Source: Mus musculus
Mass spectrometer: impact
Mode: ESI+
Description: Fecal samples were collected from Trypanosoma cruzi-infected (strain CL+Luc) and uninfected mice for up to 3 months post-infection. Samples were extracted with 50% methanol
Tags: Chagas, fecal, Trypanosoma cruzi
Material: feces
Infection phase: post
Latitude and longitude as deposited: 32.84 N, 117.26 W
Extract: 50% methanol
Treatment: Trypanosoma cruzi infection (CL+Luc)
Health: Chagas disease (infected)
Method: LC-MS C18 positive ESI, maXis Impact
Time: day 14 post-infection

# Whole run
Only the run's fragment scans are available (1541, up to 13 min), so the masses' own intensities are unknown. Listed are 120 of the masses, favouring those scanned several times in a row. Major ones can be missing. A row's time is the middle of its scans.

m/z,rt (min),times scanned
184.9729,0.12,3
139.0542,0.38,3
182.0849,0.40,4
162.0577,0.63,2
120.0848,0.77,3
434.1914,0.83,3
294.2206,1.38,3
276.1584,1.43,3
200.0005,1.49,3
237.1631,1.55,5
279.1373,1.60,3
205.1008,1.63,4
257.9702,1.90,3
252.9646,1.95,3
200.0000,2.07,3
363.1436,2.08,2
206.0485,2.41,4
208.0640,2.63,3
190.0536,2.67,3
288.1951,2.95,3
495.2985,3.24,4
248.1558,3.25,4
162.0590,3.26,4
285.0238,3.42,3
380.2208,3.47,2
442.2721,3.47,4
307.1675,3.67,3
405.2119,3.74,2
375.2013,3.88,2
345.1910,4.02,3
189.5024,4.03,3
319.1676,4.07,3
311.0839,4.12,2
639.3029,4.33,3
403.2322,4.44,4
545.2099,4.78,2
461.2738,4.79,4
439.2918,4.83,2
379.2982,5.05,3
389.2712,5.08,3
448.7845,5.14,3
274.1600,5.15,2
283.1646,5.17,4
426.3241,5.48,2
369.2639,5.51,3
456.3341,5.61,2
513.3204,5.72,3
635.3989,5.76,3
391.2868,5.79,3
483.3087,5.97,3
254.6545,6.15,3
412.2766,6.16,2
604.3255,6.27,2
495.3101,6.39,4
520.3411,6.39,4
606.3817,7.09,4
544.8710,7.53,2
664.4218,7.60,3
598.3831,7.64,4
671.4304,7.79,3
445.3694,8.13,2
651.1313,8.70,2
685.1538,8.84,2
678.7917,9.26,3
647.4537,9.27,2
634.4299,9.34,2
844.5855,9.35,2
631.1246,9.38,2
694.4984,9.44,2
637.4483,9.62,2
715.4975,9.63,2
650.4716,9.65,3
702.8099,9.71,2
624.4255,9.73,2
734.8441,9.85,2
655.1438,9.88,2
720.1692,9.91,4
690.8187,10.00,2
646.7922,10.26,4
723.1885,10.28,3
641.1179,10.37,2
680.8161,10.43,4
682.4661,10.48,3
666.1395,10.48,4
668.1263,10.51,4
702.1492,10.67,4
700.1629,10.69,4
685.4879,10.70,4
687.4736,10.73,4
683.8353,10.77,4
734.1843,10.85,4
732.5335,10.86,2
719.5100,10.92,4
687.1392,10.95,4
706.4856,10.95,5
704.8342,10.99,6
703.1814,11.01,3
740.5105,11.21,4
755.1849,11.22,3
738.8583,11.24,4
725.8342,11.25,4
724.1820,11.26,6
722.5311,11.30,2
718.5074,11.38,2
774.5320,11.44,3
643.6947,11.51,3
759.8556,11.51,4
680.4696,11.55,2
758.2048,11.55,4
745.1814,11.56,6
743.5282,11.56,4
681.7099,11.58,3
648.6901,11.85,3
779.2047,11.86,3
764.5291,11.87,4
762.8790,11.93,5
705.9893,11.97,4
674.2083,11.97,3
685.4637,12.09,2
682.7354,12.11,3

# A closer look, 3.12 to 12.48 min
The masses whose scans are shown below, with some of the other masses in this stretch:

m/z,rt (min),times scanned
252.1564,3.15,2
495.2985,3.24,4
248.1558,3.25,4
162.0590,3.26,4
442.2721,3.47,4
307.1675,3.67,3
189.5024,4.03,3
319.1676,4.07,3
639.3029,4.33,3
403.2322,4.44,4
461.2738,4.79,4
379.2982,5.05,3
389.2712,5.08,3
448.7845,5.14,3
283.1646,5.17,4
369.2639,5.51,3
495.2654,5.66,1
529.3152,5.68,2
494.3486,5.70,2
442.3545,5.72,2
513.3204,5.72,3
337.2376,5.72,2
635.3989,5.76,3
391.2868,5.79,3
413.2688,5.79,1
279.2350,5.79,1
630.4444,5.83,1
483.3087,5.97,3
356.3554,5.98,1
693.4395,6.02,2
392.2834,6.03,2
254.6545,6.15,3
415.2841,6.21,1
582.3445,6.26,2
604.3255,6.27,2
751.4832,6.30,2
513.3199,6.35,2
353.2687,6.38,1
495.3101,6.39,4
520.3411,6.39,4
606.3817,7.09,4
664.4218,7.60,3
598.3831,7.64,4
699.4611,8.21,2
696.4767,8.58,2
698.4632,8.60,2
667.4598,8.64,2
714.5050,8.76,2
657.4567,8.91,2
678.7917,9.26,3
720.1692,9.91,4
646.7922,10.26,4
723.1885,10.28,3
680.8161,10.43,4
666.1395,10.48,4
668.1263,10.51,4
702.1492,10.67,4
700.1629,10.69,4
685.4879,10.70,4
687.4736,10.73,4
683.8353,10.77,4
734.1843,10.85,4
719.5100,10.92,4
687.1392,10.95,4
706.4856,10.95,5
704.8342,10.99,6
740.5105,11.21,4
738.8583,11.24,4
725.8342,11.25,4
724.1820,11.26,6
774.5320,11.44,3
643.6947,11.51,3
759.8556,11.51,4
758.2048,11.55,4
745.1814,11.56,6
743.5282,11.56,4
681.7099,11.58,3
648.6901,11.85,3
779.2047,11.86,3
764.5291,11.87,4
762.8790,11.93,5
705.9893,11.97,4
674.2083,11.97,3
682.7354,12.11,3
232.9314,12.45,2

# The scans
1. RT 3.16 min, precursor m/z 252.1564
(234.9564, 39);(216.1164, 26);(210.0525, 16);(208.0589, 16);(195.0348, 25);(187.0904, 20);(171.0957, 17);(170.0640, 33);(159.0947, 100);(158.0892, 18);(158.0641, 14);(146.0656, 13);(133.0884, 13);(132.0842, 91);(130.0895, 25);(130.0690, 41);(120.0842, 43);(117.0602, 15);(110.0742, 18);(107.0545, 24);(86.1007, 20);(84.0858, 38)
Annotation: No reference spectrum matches. No confident formula.

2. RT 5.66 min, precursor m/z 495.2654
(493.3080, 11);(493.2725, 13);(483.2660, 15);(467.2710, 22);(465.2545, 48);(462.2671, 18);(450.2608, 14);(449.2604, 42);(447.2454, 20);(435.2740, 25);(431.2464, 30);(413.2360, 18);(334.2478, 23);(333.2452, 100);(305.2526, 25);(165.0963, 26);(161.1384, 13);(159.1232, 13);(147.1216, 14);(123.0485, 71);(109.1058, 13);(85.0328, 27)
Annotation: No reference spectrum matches. No confident formula. Losses from the precursor: CO to 467.2710, CH2O to 465.2545, CH2O2 to 449.2604.

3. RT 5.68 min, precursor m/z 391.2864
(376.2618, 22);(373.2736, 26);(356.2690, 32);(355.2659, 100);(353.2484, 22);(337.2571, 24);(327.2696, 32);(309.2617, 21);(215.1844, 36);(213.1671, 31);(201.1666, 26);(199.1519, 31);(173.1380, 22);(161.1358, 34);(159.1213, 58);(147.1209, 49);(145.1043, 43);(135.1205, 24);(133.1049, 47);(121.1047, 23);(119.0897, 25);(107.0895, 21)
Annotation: Composition C24H39O4+; not identified further. This scan alone may not settle the call. Some main peaks are unassigned, so the spectrum may be mixed.

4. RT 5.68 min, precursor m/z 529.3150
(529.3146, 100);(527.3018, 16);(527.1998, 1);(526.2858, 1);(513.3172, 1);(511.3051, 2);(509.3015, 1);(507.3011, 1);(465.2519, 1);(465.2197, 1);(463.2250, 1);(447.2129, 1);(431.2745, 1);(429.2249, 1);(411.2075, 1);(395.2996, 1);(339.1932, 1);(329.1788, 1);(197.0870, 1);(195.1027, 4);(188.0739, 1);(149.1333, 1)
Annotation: Best ion formula, uncertain: C29H46NaO7+. This scan alone may not settle the call.

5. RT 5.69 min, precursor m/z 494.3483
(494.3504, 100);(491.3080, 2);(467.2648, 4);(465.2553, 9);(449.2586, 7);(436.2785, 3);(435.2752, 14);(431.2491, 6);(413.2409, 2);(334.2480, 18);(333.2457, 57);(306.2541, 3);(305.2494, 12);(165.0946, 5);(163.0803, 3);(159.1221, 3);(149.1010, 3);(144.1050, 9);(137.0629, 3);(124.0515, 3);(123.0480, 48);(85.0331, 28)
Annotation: Best ion formula, uncertain: C28H48NO6+. This scan alone may not settle the call.

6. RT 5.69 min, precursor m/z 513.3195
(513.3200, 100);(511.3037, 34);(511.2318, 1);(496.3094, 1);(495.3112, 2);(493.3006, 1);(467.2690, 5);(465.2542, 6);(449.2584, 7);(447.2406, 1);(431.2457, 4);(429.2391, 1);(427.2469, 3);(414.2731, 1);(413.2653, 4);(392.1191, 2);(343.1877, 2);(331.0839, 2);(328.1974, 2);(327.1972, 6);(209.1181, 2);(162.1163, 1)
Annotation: Best ion formula, uncertain: C29H46NaO6+. This scan alone may not settle the call.

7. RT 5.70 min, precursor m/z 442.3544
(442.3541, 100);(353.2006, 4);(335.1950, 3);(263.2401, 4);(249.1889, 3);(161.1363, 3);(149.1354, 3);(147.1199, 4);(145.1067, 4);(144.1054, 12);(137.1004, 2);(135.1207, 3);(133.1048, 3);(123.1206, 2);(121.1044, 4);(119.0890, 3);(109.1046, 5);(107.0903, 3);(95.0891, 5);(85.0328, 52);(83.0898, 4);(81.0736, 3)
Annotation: Best ion formula, uncertain: C25H48NO5+. This scan alone may not settle the call.

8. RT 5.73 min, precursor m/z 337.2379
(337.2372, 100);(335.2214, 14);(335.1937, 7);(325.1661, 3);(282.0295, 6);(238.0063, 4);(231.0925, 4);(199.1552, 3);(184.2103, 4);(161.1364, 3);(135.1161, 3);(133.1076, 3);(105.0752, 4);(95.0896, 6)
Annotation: Best ion formula, uncertain: C20H33O4+. This scan alone may not settle the call.

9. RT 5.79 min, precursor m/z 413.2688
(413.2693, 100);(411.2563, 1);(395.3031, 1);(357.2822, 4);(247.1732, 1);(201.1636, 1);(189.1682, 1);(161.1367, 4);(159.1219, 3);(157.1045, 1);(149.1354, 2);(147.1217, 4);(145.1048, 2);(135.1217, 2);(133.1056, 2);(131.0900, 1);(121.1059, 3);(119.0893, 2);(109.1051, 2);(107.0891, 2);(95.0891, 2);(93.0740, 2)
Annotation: Composition C24H38NaO4+; not identified further. This scan alone may not settle the call.

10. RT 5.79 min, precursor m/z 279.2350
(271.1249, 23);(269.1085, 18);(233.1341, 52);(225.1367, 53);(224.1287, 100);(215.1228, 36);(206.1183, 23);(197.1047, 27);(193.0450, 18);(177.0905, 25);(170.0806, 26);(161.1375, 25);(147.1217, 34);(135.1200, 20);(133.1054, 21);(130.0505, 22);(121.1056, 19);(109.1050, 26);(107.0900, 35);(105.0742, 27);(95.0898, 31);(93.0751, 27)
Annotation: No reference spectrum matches. No confident formula.

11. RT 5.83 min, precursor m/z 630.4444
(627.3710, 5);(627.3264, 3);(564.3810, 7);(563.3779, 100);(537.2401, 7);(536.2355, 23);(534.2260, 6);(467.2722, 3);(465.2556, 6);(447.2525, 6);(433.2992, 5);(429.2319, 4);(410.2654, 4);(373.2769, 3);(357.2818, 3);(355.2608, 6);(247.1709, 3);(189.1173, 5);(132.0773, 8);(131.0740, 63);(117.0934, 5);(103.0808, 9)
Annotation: Composition C30H64NO12+; not identified further. This scan alone may not settle the call.

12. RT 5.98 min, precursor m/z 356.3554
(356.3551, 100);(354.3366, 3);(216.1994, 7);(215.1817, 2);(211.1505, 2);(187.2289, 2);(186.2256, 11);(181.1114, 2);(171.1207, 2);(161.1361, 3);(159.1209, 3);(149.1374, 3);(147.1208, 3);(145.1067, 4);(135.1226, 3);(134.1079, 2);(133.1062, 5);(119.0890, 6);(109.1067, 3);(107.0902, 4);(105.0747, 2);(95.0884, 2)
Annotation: Best ion formula, uncertain: C22H46NO2+.

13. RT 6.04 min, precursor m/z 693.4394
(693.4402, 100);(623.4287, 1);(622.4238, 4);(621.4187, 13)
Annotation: Best ion formula, uncertain: C33H66NaO13+. This ion alone may not settle the call.
Fragment ions: 693.4402: precursor; 621.4187: C30H62NaO11+ (loss of C3H4O2)

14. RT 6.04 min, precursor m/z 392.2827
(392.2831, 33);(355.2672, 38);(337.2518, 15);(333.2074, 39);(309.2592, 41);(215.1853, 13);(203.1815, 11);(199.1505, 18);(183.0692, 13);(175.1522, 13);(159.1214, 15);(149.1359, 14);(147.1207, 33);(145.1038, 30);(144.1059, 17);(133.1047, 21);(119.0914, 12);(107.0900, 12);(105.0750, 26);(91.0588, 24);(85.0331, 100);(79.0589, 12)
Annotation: Best ion formula, uncertain: C23H38NO4+. Some main peaks are unassigned, so the spectrum may be mixed.

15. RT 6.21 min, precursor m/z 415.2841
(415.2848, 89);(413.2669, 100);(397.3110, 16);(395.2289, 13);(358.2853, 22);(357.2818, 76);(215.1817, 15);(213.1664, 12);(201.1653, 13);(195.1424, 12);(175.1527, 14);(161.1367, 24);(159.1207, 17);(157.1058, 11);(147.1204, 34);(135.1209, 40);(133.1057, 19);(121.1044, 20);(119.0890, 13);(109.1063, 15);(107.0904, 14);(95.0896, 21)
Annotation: Composition C24H40NaO4+; not identified further. This scan alone may not settle the call.

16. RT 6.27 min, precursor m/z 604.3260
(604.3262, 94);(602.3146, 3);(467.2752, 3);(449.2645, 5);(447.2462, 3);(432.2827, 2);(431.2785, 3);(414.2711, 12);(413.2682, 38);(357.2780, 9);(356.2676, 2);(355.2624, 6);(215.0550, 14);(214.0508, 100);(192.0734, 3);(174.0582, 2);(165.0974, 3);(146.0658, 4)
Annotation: Best ion formula, uncertain: C34H47NNaO7+.
Fragment ions: 604.3262: precursor; 413.2682: C24H38NaO4+ (loss of C10H9NO3); 357.2780: C22H38NaO2+; 355.2624: C22H36NaO2+; 214.0508: C12H8NO3+
Ranked candidates for C34H47NO7 [M+Na]+: CC(CCC(=O)O)C1CCC2C3C(O)CC4CC(OC(=O)CC5C(=O)Nc6ccccc65)CCC4(C)C3CC(O)C12C (in silico), p=0.23; none of these, p=0.77

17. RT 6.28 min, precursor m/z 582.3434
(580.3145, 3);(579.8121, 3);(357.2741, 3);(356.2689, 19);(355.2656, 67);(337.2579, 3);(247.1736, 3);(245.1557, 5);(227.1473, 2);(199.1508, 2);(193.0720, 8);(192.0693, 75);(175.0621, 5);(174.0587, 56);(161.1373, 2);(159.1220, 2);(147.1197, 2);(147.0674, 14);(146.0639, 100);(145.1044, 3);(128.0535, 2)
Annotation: Composition C34H48NO7+; not identified further. This scan alone may not settle the call. Some main peaks are unassigned, so the spectrum may be mixed.

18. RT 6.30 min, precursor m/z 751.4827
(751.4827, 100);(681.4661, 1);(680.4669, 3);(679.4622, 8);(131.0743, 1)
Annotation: Best ion formula, uncertain: C36H72NaO14+. This ion alone may not settle the call.

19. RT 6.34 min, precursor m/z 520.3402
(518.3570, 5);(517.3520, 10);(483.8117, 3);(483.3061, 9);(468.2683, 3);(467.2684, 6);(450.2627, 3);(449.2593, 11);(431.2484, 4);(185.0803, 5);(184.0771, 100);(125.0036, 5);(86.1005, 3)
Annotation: C26H51NO7P+; most likely C26H50NO7P as [M+H]+. No structure assigned. This scan alone may not settle the call.
Fragment ions: 184.0771: C12H10NO+

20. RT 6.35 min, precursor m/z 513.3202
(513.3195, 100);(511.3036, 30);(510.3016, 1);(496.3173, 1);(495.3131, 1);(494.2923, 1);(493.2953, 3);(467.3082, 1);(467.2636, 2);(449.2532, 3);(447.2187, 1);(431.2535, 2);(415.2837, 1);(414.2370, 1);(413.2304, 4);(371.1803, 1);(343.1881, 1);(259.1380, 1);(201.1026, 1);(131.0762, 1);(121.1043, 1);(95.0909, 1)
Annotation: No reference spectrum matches. Formula candidates: C26H45N2O8+, score 0.59. The first would be C26H44N2O8 as [M+H]+. If C26H45N2O8+: assigned ions: 467.2636 C25H39O8+, 449.2532 C25H37O7+, 415.2837 C21H39N2O6+, 413.2304 C20H33N2O7+.

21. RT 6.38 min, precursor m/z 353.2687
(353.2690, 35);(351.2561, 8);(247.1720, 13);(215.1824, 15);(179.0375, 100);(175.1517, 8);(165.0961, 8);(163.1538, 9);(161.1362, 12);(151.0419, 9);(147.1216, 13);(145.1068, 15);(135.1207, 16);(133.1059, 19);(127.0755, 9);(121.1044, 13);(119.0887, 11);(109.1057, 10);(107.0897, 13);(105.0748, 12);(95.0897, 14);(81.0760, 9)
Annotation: Best ion formula, uncertain: C21H37O4+. This scan alone may not settle the call. Some main peaks are unassigned, so the spectrum may be mixed.

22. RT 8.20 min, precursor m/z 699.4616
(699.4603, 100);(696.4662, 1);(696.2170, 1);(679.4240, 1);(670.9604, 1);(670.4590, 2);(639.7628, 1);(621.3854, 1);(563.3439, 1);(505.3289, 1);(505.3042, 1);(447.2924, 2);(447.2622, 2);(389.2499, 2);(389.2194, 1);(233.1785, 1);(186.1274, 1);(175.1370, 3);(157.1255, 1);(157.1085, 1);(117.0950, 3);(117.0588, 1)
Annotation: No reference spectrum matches. No confident formula.

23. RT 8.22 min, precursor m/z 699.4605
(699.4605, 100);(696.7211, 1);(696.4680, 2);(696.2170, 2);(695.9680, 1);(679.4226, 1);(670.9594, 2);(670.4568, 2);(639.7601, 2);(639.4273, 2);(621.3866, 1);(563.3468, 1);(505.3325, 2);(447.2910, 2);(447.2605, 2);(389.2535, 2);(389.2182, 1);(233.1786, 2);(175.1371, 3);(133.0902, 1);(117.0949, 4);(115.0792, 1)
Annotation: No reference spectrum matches. No confident formula.

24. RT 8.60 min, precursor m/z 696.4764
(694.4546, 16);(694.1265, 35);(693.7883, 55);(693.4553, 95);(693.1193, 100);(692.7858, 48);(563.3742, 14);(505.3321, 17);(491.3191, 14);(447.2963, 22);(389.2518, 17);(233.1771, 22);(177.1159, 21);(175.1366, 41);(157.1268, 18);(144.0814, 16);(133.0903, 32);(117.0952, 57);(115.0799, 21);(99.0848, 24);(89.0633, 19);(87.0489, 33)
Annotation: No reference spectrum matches. No confident formula.

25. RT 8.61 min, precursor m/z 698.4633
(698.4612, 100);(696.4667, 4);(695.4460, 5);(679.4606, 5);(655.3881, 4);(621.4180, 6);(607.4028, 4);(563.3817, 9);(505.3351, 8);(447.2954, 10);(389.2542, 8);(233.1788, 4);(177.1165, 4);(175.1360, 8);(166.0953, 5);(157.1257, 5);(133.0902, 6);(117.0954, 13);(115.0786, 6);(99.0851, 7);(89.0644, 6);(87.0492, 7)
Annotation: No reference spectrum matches. No confident formula. Losses from the precursor: C3H9NO2 to 607.4028.

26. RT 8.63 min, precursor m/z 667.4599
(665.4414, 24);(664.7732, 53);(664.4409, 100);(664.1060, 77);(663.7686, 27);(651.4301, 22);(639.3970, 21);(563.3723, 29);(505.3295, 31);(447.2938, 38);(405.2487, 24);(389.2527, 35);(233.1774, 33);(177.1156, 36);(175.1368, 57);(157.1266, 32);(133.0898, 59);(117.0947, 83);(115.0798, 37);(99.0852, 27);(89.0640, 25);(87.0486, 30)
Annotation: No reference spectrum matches. No confident formula.

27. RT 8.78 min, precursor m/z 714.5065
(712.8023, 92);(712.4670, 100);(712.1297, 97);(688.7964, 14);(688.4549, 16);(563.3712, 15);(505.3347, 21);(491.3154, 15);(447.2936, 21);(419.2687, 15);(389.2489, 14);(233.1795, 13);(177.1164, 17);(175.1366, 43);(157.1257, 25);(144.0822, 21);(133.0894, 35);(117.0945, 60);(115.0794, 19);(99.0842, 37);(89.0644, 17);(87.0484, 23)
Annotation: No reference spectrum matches. No confident formula.

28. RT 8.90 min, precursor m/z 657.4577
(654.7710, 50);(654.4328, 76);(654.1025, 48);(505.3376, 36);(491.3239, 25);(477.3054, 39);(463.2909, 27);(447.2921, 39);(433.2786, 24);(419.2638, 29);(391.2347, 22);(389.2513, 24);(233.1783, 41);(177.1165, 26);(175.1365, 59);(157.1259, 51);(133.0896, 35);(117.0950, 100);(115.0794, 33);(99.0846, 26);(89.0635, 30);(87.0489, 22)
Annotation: Best ion formula, uncertain: C34H66NaO10+. This spectrum alone may not be enough to confirm it. Some main peaks are unassigned, so the spectrum may be mixed.

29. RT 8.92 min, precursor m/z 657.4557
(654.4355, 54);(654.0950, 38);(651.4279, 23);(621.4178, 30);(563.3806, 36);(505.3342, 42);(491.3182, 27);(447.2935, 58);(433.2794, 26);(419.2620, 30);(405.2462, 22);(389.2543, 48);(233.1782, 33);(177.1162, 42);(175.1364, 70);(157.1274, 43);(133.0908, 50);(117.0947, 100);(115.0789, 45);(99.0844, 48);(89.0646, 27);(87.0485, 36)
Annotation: Best ion formula, uncertain: C34H66NaO10+. This spectrum alone may not be enough to confirm it. Some main peaks are unassigned, so the spectrum may be mixed.

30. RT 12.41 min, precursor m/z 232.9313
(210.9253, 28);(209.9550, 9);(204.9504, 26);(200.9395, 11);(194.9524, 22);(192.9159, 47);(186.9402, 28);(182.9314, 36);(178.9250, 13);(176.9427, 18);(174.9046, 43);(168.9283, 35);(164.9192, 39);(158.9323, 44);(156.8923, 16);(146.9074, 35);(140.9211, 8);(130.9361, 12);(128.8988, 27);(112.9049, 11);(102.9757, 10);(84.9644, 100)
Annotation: Likely inorganic or metal-containing ion.

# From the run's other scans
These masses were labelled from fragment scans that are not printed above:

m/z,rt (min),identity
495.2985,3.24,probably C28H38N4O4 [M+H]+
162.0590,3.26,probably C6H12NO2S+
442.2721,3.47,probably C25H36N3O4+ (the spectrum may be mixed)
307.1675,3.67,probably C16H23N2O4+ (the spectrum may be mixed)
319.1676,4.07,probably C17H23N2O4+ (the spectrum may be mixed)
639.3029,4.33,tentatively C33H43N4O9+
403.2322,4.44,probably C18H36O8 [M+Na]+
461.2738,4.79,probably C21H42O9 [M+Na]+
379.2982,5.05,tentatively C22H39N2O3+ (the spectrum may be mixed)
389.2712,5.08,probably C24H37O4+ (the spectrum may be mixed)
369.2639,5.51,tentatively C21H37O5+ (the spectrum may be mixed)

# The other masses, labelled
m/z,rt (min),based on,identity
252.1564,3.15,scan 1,unknown
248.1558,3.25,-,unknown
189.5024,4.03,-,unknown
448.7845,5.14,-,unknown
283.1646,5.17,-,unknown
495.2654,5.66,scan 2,unknown
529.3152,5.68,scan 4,tentatively C29H46NaO7+
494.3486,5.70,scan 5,tentatively C28H48NO6+
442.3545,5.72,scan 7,tentatively C25H48NO5+
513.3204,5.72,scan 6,tentatively C29H46NaO6+
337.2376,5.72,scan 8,tentatively C20H33O4+
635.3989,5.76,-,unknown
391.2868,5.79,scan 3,probably C24H39O4+ (the spectrum may be mixed)
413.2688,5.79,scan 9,probably C24H38NaO4+
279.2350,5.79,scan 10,unknown
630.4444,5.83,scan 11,probably C30H64NO12+
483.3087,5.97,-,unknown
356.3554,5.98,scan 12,tentatively C22H46NO2+
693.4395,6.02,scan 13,tentatively C33H66NaO13+
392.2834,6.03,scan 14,tentatively C23H38NO4+ (the spectrum may be mixed)
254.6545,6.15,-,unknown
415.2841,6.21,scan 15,probably C24H40NaO4+
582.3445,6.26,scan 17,probably C34H48NO7+ (the spectrum may be mixed)
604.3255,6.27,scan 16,tentatively C34H47NNaO7+
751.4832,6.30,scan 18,tentatively C36H72NaO14+
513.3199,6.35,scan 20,unknown
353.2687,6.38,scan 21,tentatively C21H37O4+ (the spectrum may be mixed)
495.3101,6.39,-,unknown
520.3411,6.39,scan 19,probably C26H50NO7P [M+H]+
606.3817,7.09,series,"likely a PEG-type polymer or detergent, one of a series with steps of C2H4O"
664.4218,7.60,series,"likely a PEG-type polymer or detergent, one of a series with steps of C2H4O"
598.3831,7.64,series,"likely a PEG-type polymer or detergent, one of a series with steps of C2H4O"
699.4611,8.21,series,"likely a PEG-type polymer or detergent, one of a series with steps of C2H4O"
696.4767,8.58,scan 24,unknown
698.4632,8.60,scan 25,unknown
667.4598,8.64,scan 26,unknown
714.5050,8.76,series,"likely a PEG-type polymer or detergent, one of a series with steps of C2H4O"
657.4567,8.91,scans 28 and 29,tentatively C34H66NaO10+ (the spectrum may be mixed)
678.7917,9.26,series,"likely a PEG-type polymer or detergent, one of a series with steps of C2H4O"
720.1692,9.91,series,"likely a PEG-type polymer or detergent, one of a series with steps of C2H4O"
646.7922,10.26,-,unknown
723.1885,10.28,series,"likely a PEG-type polymer or detergent, one of a series with steps of C2H4O"
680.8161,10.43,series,"likely a PEG-type polymer or detergent, one of a series with steps of C2H4O"
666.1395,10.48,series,"likely a PEG-type polymer or detergent, one of a series with steps of C2H4O"
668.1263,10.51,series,"likely a PEG-type polymer or detergent, one of a series with steps of C2H4O"
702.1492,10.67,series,"likely a PEG-type polymer or detergent, one of a series with steps of C2H4O"
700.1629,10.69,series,"likely a PEG-type polymer or detergent, one of a series with steps of C2H4O"
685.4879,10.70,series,"likely a PEG-type polymer or detergent, one of a series with steps of C2H4O"
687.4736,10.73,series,"likely a PEG-type polymer or detergent, one of a series with steps of C2H4O"
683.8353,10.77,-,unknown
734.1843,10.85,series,"likely a PEG-type polymer or detergent, one of a series with steps of C2H4O"
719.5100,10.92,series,"likely a PEG-type polymer or detergent, one of a series with steps of C2H4O"
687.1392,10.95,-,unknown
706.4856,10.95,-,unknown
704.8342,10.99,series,"likely a PEG-type polymer or detergent, one of a series with steps of C2H4O"
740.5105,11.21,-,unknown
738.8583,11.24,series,"likely a PEG-type polymer or detergent, one of a series with steps of C2H4O"
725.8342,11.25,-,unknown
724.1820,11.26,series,"likely a PEG-type polymer or detergent, one of a series with steps of C2H4O"
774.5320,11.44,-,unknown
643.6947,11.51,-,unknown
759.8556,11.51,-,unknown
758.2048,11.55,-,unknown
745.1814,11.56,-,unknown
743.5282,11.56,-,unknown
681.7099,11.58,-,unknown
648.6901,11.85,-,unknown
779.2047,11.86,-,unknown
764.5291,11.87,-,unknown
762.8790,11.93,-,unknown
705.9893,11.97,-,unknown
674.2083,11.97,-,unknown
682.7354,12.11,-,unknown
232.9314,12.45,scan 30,probably an inorganic or metal-containing ion